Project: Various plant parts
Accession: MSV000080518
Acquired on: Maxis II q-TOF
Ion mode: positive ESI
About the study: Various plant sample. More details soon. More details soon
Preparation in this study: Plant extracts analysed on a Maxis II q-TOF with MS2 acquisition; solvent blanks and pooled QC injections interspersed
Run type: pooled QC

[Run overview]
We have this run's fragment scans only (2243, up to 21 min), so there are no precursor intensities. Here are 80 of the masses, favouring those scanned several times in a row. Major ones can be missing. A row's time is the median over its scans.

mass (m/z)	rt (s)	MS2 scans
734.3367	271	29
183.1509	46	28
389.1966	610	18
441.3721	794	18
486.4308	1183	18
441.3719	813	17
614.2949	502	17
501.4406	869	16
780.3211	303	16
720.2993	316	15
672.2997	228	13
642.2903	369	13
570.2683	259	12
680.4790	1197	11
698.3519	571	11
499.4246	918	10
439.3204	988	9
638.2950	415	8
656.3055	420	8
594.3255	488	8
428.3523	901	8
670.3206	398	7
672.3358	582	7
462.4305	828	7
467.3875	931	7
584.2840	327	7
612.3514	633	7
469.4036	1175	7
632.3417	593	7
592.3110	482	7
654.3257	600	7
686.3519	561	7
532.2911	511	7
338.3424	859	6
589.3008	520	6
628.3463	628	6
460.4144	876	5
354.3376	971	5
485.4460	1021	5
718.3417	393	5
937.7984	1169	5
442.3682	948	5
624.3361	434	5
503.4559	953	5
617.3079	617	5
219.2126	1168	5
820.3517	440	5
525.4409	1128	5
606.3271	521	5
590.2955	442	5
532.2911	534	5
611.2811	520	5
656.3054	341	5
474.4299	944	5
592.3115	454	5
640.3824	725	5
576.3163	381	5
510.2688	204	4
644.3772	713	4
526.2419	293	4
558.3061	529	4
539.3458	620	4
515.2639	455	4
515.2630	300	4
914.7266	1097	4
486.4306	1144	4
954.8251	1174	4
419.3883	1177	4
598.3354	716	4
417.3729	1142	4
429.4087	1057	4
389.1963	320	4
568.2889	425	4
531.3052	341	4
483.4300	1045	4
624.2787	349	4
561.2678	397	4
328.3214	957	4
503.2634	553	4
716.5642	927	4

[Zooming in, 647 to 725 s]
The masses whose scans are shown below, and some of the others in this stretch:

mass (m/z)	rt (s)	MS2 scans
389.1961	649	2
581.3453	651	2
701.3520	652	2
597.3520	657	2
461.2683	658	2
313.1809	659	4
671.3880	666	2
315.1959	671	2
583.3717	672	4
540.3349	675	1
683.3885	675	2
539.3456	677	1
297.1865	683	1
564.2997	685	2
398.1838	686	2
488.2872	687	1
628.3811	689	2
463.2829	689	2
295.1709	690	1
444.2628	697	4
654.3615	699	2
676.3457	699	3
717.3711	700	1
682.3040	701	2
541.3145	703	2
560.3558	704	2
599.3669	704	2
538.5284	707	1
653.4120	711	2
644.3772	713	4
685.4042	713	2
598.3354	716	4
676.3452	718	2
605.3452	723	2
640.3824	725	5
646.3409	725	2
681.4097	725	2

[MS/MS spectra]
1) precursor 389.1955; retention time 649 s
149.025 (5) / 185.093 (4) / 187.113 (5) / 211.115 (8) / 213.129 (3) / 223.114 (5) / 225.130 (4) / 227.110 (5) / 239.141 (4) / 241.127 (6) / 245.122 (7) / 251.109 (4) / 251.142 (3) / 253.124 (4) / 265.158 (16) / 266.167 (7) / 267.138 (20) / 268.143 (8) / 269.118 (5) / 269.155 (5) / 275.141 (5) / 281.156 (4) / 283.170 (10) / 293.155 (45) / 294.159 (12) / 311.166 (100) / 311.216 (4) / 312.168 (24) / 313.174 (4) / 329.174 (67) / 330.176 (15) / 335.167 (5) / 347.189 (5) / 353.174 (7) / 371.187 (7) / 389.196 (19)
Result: Ion C22H29O6+, likely [M+H]+ of C22H28O6; structure open. (p = 0.93).
Fragment ions:
  389.196 = precursor
  371.187 = C22H27O5+ loss of H2O
  353.174 = C22H25O4+ loss of 2 H2O
  335.167 = C22H23O3+ loss of 3 H2O
  329.174 = C20H25O4+ loss of C2H4O2
  311.166 = C20H23O3+ loss of C2H6O3
  293.155 = C20H21O2+
  283.170 = C19H23O2+
  275.141 = C20H19O+
  269.155 = C18H21O2+
  269.118 = C17H17O3+
  267.138 = C18H19O2+
  265.158 = C19H21O+
  239.141 = C17H19O+
  187.113 = C13H15O+

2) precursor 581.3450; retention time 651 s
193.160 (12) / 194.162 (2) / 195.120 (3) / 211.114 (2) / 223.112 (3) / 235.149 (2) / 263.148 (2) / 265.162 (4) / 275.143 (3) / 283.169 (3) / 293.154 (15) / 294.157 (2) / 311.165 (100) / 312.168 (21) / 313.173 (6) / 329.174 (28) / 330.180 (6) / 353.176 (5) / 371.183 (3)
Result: The ion is C35H49O7+. (p = 0.98).
Fragment ions:
  353.176 = C22H25O4+
  329.174 = C20H25O4+
  311.165 = C20H23O3+
  293.154 = C20H21O2+
  193.160 = C13H21O+

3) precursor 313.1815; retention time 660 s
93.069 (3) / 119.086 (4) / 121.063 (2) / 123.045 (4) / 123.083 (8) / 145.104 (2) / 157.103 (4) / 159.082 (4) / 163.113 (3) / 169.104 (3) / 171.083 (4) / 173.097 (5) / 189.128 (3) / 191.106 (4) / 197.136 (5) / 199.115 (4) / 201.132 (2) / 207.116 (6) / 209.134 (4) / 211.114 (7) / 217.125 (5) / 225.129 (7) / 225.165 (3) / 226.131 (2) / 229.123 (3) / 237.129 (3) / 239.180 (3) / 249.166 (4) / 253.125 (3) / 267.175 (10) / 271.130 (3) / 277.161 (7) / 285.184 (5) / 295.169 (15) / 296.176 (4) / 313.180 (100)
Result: The ion is C20H25O3+. This scan alone may not settle the call. (p = 0.91).
Fragment ions:
  313.180 = precursor
  295.169 = C20H23O2+ loss of H2O
  285.184 = C19H25O2+ loss of CO
  277.161 = C20H21O+ loss of 2 H2O
  271.130 = C17H19O3+ loss of C3H6
  267.175 = C19H23O+ loss of CH2O2
  239.180 = C18H23+ loss of C2H2O3
  237.129 = C17H17O+ loss of C3H8O2
  229.123 = C15H17O2+ loss of C5H8O
  225.165 = C17H21+ loss of C3H4O3
  225.129 = C16H17O+ loss of C4H8O2
  209.134 = C16H17+
  207.116 = C16H15+
  191.106 = C12H15O2+
  189.128 = C13H17O+
  173.097 = C12H13O+
  163.113 = C11H15O+
  159.082 = C11H11O+
  123.045 = C7H7O2+
  119.086 = C9H11+
  93.069 = C7H9+

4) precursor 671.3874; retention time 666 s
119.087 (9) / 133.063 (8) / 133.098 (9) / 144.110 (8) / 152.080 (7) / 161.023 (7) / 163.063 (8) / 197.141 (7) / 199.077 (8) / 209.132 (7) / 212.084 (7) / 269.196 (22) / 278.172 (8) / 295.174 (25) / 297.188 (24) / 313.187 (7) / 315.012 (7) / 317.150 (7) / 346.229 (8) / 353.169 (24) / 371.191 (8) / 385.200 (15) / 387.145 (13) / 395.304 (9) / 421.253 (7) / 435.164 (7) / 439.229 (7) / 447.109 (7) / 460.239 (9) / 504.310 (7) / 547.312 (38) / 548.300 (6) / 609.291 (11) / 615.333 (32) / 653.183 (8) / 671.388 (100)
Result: The ion is C37H55N2O9+. Another ion of the same compound would help confirm this. (p = 0.91).
Fragment ions:
  671.388 = precursor
  615.333 = C33H47N2O9+ loss of C4H8
  439.229 = C23H35O8+
  435.164 = C22H27O9+
  387.145 = C21H23O7+
  353.169 = C17H25N2O6+
  297.188 = C13H29O7+
  295.174 = C13H27O7+
  209.132 = C16H17+
  199.077 = C13H11O2+
  161.023 = C9H5O3+
  133.098 = C5H13N2O2+
  133.063 = C9H9O+
  119.087 = C9H11+

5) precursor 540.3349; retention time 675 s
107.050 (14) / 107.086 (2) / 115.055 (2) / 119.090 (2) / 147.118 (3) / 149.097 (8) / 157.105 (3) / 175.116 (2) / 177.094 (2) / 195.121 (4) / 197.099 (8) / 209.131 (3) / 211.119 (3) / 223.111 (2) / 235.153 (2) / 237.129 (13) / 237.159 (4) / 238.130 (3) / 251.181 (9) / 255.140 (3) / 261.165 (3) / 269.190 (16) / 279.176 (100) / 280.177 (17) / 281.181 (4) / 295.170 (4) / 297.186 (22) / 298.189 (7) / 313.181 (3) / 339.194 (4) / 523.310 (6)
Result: Ion C32H46NO6+, likely [M+NH4]+ of C32H42O6; structure open. (p = 0.97).
Fragment ions:
  523.310 = C32H43O6+ loss of NH3
  297.186 = C20H25O2+
  295.170 = C20H23O2+
  279.176 = C20H23O+
  269.190 = C19H25O+
  251.181 = C19H23+
  237.129 = C17H17O+
  195.121 = C8H19O5+
  149.097 = C10H13O+
  107.050 = C7H7O+

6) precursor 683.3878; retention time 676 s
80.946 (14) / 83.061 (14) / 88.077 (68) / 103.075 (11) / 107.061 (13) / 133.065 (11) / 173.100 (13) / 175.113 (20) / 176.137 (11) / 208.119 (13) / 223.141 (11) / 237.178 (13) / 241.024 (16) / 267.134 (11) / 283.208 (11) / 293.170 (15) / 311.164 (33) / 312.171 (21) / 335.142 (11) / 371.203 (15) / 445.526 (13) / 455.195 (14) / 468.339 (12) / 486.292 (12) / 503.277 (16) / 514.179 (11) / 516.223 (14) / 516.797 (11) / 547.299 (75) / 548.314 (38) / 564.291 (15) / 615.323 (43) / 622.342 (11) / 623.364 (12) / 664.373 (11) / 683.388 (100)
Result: Losses from the precursor: C2H4O2 to 623.364, C5H8 to 615.323. Small ions: 88.077 C4H10NO+, 83.061 C4H7N2+. No formula scored well. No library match.

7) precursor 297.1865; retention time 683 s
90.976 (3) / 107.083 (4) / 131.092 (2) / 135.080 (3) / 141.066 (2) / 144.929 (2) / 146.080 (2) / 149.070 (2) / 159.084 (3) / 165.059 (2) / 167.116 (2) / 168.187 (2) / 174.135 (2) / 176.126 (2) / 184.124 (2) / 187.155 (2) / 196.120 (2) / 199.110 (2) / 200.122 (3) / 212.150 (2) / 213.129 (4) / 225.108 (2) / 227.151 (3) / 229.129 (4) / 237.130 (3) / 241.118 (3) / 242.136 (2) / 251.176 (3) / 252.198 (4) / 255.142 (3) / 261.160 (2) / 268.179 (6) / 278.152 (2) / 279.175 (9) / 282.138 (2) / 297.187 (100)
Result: Tentative composition C20H25O2+.

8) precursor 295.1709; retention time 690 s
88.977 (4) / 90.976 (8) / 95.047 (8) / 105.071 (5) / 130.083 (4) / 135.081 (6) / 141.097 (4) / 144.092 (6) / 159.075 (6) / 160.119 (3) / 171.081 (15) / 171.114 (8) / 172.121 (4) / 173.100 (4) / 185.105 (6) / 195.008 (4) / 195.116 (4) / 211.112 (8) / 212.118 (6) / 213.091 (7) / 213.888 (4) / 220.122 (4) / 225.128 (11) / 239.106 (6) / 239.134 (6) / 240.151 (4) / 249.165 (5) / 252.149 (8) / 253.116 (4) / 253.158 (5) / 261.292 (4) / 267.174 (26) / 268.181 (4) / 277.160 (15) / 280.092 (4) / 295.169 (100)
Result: Tentative composition C20H23O2+. (p = 0.80).
Fragment ions:
  295.169 = precursor
  277.160 = C20H21O+ loss of H2O
  267.174 = C19H23O+ loss of CO
  253.158 = C18H21O+ loss of C2H2O
  249.165 = C19H21+ loss of CH2O2
  239.106 = C16H15O2+ loss of C4H8
  225.128 = C16H17O+ loss of C4H6O
  213.091 = C14H13O2+ loss of C6H10
  211.112 = C15H15O+ loss of C5H8O
  195.116 = C15H15+
  171.081 = C12H11O+
  135.081 = C9H11O+
  105.071 = C8H9+
  95.047 = C6H7O+

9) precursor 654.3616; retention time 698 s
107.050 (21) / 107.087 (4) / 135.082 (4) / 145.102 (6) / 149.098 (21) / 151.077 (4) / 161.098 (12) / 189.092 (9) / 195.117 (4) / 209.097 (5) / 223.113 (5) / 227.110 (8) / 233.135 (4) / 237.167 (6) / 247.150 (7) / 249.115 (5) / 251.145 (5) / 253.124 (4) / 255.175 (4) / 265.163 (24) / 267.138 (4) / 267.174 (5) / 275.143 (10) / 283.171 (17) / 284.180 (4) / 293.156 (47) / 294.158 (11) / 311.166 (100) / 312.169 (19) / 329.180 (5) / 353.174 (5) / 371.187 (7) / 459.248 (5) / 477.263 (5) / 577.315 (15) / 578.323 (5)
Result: Ion C37H52NO9+, likely [M+NH4]+ of C37H48O9; structure open. (p = 0.99).
Fragment ions:
  577.315 = C35H45O7+ loss of C2H7NO2
  477.263 = C30H37O5+
  459.248 = C30H35O4+
  353.174 = C22H25O4+
  329.180 = C13H29O9+
  311.166 = C20H23O3+
  275.143 = C20H19O+
  267.174 = C19H23O+
  267.138 = C18H19O2+
  265.163 = C12H25O6+
  247.150 = C19H19+
  237.167 = C11H25O5+
  227.110 = C8H19O7+
  223.113 = C16H15O+
  209.097 = C15H13O+
  189.092 = C12H13O2+
  145.102 = C11H13+
  107.050 = C7H7O+

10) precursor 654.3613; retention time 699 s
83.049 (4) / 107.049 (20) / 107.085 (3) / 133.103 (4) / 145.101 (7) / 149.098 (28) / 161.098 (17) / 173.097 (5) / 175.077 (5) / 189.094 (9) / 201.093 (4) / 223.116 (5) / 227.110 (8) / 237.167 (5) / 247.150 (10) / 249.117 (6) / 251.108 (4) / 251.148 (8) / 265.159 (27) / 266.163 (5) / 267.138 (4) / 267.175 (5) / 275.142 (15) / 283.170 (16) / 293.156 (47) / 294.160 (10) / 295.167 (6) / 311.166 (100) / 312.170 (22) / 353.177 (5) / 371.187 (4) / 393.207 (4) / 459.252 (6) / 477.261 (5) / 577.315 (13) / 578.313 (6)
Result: The ion is C37H52NO9+. (p = 1.00).
Fragment ions:
  578.313 = C34H44NO7+ loss of C3H8O2
  577.315 = C35H45O7+ loss of C2H7NO2
  477.261 = C30H37O5+
  459.252 = C30H35O4+
  295.167 = C20H23O2+
  283.170 = C19H23O2+
  275.142 = C20H19O+
  267.175 = C19H23O+
  267.138 = C18H19O2+
  265.159 = C19H21O+
  251.148 = C11H23O6+
  251.108 = C17H15O2+
  247.150 = C19H19+
  237.167 = C11H25O5+
  227.110 = C8H19O7+
  223.116 = C9H19O6+
  175.077 = C11H11O2+
  173.097 = C12H13O+
  149.098 = C10H13O+
  145.101 = C11H13+
  107.049 = C7H7O+
  83.049 = C5H7O+

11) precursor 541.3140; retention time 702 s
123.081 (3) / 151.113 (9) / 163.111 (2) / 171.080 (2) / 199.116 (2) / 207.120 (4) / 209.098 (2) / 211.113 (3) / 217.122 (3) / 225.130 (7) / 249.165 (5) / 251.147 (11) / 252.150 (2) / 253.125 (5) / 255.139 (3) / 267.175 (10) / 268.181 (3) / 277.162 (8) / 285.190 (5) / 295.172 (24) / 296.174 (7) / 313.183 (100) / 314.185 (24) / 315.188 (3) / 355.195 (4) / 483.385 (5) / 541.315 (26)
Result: Tentative formulas, best first: C32H45O7+, score 0.22. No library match.

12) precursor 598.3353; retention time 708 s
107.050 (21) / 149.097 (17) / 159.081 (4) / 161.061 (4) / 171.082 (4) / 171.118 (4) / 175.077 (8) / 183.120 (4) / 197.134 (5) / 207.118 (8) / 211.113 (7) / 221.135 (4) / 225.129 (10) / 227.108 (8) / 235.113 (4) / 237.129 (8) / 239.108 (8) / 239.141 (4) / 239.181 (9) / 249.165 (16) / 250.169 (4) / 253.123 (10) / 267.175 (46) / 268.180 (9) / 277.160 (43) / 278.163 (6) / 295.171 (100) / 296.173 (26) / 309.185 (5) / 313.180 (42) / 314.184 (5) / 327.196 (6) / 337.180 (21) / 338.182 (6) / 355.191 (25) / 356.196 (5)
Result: Ion C34H48NO8+, likely [M+NH4]+ of C34H44O8; structure open. (p = 0.99).
Fragment ions:
  355.191 = C22H27O4+
  337.180 = C22H25O3+
  327.196 = C21H27O3+
  313.180 = C20H25O3+
  309.185 = C21H25O2+
  295.171 = C20H23O2+
  277.160 = C20H21O+
  267.175 = C19H23O+
  253.123 = C17H17O2+
  249.165 = C19H21+
  239.181 = C18H23+
  239.141 = C17H19O+
  239.108 = C16H15O2+
  237.129 = C17H17O+
  235.113 = C17H15O+
  227.108 = C15H15O2+
  225.129 = C16H17O+
  211.113 = C15H15O+
  207.118 = C16H15+
  197.134 = C15H17+
  175.077 = C11H11O2+
  171.082 = C12H11O+
  161.061 = C10H9O2+
  159.081 = C11H11O+
  149.097 = C10H13O+
  107.050 = C7H7O+

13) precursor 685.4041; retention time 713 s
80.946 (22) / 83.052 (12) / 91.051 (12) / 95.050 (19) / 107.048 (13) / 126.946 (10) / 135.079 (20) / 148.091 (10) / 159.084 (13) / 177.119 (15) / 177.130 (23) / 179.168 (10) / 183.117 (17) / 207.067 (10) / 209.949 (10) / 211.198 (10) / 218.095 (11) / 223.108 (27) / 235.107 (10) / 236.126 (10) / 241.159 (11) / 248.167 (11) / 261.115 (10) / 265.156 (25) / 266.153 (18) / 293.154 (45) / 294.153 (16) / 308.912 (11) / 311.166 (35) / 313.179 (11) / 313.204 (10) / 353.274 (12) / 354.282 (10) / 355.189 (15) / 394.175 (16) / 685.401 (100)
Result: The ion is C38H57N2O9+. Another ion of the same compound would help confirm this. (p = 0.93).
Fragment ions:
  685.401 = precursor
  354.282 = C24H36NO+
  313.179 = C20H25O3+
  294.153 = C12H24NO7+
  293.154 = C20H21O2+
  266.153 = C18H20NO+
  241.159 = C17H21O+
  236.126 = C13H18NO3+
  235.107 = C12H15N2O3+
  223.108 = C11H15N2O3+
  218.095 = C16H12N+
  183.117 = C14H15+
  135.079 = C9H11O+
  107.048 = C7H7O+
  95.050 = C6H7O+
  91.051 = C2H7N2O2+

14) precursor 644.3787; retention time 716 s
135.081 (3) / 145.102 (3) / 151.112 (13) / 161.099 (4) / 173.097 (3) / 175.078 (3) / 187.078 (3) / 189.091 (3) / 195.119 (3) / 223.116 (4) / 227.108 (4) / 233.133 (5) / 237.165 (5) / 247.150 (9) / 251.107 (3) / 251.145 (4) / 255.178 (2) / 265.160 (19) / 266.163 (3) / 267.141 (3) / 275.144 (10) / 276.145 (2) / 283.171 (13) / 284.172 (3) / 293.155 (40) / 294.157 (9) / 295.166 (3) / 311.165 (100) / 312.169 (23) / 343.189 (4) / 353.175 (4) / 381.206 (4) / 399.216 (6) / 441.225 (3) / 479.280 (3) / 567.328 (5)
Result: Ion C36H54NO9+, likely [M+NH4]+ of C36H50O9; structure open. (p = 0.98).
Fragment ions:
  567.328 = C34H47O7+ loss of C2H7NO2
  399.216 = C24H31O5+
  343.189 = C21H27O4+
  311.165 = C20H23O3+
  293.155 = C20H21O2+
  283.171 = C19H23O2+
  275.144 = C20H19O+
  265.160 = C19H21O+
  247.150 = C19H19+
  237.165 = C18H21+
  233.133 = C18H17+
  227.108 = C15H15O2+
  223.116 = C9H19O6+
  151.112 = C10H15O+

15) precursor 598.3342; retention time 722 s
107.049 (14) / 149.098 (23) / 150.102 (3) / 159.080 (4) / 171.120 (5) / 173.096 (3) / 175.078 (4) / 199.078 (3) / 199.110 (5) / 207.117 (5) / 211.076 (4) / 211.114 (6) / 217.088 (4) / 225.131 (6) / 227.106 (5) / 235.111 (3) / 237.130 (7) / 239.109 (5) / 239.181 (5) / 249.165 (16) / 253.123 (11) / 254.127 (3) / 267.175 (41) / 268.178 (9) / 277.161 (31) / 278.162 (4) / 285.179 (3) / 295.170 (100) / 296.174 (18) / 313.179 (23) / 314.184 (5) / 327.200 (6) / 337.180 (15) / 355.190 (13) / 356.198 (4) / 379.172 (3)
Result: Ion C34H48NO8+, likely [M+NH4]+ of C34H44O8; structure open. (p = 0.99). Class: Prenol lipids.
Fragment ions:
  355.190 = C22H27O4+
  337.180 = C22H25O3+
  327.200 = C14H31O8+
  313.179 = C20H25O3+
  295.170 = C20H23O2+
  267.175 = C19H23O+
  253.123 = C17H17O2+
  249.165 = C19H21+
  239.181 = C18H23+
  239.109 = C16H15O2+
  237.130 = C17H17O+
  227.106 = C15H15O2+
  225.131 = C9H21O6+
  211.114 = C15H15O+
  211.076 = C14H11O2+
  207.117 = C16H15+
  199.110 = C14H15O+
  107.049 = C7H7O+

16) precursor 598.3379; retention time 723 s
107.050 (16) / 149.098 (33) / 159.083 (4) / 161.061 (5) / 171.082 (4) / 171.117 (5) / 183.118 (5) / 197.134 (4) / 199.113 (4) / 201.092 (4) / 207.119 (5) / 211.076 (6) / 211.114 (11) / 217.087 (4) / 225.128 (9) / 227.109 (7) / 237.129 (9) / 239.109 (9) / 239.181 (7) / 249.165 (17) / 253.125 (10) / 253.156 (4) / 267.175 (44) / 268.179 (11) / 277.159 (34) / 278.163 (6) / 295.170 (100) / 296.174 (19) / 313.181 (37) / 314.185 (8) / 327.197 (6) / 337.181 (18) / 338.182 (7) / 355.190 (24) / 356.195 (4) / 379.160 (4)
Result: Ion C34H48NO8+, likely [M+NH4]+ of C34H44O8; structure open. (p = 0.99).
Fragment ions:
  355.190 = C22H27O4+
  337.181 = C22H25O3+
  313.181 = C20H25O3+
  295.170 = C20H23O2+
  277.159 = C20H21O+
  267.175 = C19H23O+
  253.156 = C18H21O+
  249.165 = C19H21+
  239.181 = C18H23+
  239.109 = C16H15O2+
  237.129 = C17H17O+
  227.109 = C8H19O7+
  225.128 = C16H17O+
  217.087 = C13H13O3+
  211.076 = C14H11O2+
  183.118 = C14H15+
  171.117 = C13H15+
  171.082 = C12H11O+
  161.061 = C10H9O2+
  149.098 = C10H13O+
  107.050 = C7H7O+

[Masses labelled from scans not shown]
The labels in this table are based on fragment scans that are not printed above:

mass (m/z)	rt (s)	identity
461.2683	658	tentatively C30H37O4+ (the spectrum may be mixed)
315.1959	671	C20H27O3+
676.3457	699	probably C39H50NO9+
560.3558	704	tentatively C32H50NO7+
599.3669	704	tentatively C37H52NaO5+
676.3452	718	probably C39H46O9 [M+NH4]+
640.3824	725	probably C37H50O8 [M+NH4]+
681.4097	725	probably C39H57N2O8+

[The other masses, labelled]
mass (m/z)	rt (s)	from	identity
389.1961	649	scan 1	probably C22H28O6 [M+H]+
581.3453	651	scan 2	C35H49O7+
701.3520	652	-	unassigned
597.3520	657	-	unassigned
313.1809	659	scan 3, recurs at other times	probably C20H25O3+ (perhaps background, or a peak's tail)
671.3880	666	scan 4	probably C37H55N2O9+
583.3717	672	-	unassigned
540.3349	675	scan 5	probably C32H42O6 [M+NH4]+
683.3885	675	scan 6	unassigned
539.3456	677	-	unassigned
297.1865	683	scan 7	tentatively C20H25O2+
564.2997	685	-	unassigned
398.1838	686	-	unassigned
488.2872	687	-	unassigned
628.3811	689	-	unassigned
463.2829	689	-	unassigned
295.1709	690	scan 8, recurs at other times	tentatively C20H23O2+ (perhaps background, or a peak's tail)
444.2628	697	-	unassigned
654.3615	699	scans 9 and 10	probably C37H48O9 [M+NH4]+
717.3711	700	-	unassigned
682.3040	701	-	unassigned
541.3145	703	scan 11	unassigned
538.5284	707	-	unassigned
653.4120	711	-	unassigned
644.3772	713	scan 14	probably C36H50O9 [M+NH4]+
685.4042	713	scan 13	probably C38H57N2O9+
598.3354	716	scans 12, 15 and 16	probably C34H44O8 [M+NH4]+
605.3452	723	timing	probably [M+H-H2O]+ of the molecule that gives 640.3824 (C37H50O8)
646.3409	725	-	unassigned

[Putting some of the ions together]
- At 725 s, 2 masses probably come from one molecule, C37H50O8: 640.3824 [M+NH4]+ and 605.3452 [M+H-H2O]+.